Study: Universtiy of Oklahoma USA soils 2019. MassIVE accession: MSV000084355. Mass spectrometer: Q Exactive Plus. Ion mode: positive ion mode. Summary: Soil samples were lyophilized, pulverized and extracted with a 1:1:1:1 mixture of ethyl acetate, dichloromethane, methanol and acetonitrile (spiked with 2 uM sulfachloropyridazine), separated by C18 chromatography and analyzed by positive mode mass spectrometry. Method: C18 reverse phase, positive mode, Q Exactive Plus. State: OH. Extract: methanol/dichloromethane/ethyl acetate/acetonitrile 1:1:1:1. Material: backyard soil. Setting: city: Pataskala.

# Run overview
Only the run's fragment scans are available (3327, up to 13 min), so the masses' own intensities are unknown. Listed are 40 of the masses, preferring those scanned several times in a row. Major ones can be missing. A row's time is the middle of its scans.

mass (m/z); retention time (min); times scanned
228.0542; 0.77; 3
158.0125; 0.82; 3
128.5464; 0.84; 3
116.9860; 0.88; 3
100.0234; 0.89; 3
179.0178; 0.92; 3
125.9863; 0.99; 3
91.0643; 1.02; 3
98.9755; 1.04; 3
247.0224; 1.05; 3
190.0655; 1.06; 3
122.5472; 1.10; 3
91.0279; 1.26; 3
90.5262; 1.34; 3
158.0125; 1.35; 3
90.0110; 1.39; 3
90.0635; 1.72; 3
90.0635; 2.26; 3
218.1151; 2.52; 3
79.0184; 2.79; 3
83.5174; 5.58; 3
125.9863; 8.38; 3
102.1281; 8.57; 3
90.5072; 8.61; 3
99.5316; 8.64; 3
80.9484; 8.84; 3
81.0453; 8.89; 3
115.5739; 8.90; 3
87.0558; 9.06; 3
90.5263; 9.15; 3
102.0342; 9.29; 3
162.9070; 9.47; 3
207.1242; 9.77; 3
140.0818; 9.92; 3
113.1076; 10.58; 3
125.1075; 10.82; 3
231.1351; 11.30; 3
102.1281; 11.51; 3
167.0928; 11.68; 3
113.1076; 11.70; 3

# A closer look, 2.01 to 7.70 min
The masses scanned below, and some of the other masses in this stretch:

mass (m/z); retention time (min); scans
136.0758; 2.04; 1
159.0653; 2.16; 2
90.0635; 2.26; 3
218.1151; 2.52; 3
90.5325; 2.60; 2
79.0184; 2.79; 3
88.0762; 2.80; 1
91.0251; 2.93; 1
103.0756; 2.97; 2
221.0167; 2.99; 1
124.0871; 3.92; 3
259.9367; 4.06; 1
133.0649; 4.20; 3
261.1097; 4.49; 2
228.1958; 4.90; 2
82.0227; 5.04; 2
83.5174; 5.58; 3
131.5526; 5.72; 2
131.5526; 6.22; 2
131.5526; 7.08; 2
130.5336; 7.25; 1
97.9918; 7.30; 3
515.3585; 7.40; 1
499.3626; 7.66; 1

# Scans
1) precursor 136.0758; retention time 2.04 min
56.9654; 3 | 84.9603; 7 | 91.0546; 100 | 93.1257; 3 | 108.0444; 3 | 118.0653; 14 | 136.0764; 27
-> Ion formula C8H10NO+; adduct and structure open. Estimated probability 1.00.
Peak assignments: 136.0764 = C8H10NO+ precursor; 118.0653 = C8H8N+ (H2O lost); 91.0546 = C7H7+ (CH3NO lost)

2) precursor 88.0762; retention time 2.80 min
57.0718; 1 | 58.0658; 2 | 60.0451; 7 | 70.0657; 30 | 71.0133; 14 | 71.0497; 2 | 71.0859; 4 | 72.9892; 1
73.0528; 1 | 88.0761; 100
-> C4H10NO+; most likely C4H9NO as [M+H]+. No structure assigned. Estimated probability 0.95.
Structure candidates for C4H9NO [M+H]+, most likely first: 2-(1-Aziridinyl)ethanol, OCCN1CC1 0.08; pyrrolidin-3-ol, OC1CCNC1 0.04; not listed 0.88
Peak assignments: 88.0761 = C4H10NO+ precursor; 71.0497 = C4H7O+ (NH3 lost); 70.0657 = C4H8N+ (H2O lost); 60.0451 = C2H6NO+ (C2H4 lost); 58.0658 = C3H8N+ (CH2O lost)

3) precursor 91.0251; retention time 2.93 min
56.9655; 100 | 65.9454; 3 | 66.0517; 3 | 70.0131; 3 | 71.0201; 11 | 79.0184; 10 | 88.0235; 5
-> Precursor loses HF to 71.0201.

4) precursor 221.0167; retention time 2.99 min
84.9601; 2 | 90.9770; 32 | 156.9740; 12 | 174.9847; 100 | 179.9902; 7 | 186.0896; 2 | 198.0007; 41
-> Likely inorganic or metal-containing ion. Estimated probability 0.80.

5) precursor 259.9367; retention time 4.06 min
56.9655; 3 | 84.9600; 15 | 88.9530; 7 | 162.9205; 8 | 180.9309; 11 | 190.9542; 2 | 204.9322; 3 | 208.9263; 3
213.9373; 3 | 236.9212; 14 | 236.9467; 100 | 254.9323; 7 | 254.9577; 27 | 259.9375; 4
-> Likely inorganic or metal-containing ion. Estimated probability 0.80.

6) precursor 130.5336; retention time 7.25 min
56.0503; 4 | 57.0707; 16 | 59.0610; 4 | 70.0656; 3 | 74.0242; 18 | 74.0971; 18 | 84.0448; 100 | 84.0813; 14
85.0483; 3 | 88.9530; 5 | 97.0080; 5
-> No confident match or formula.

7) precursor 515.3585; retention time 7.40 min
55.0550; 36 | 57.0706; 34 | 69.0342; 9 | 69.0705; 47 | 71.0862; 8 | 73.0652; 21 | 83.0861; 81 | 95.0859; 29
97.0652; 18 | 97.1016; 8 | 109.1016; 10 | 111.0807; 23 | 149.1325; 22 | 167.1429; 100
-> Tentative composition C28H51O8+. Estimated probability 0.83.
Peak assignments: 167.1429 = C11H19O+; 149.1325 = C11H17+; 111.0807 = C7H11O+; 109.1016 = C8H13+; 97.1016 = C7H13+; 97.0652 = C6H9O+; 95.0859 = C7H11+; 83.0861 = C6H11+; 73.0652 = C4H9O+; 71.0862 = C5H11+; 69.0705 = C5H9+; 69.0342 = C4H5O+; 57.0706 = C4H9+; 55.0550 = C4H7+

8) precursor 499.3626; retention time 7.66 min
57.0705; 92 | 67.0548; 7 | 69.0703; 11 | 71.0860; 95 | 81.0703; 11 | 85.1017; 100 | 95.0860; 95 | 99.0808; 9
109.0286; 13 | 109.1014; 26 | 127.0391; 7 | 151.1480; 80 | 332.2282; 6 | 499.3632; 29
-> Candidate ion formulas, none certain: C28H51O7+ 0.81. The first would be C28H50O7 as [M+H]+. If C28H51O7+: assigned product ions: 151.1480 C11H19+, 127.0391 C6H7O3+, 109.1014 C8H13+, 109.0286 C6H5O2+, 99.0808 C6H11O+, 95.0860 C7H11+, 85.1017 C6H13+, 81.0703 C6H9+, 71.0860 C5H11+, 69.0703 C5H9+, 67.0548 C5H7+, 57.0705 C4H9+.

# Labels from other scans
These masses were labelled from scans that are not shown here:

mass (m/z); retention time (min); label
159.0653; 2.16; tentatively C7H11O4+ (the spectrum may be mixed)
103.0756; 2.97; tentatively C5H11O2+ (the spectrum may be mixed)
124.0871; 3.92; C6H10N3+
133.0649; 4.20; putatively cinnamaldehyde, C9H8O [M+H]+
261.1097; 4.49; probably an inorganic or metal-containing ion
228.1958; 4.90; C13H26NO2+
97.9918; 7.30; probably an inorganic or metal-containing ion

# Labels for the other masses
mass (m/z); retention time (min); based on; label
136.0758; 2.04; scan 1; C8H10NO+
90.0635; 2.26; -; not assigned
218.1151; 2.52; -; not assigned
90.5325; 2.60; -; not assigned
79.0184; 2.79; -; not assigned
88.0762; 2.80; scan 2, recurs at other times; probably C4H9NO [M+H]+ (perhaps background, or a peak's tail)
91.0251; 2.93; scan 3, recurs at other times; not assigned (perhaps background, or a peak's tail)
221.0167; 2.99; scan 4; probably an inorganic or metal-containing ion
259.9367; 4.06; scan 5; probably an inorganic or metal-containing ion
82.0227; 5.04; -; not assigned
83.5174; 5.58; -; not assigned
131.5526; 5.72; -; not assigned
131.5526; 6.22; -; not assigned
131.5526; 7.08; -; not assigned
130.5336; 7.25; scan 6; not assigned
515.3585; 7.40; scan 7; tentatively C28H51O8+
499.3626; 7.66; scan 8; not assigned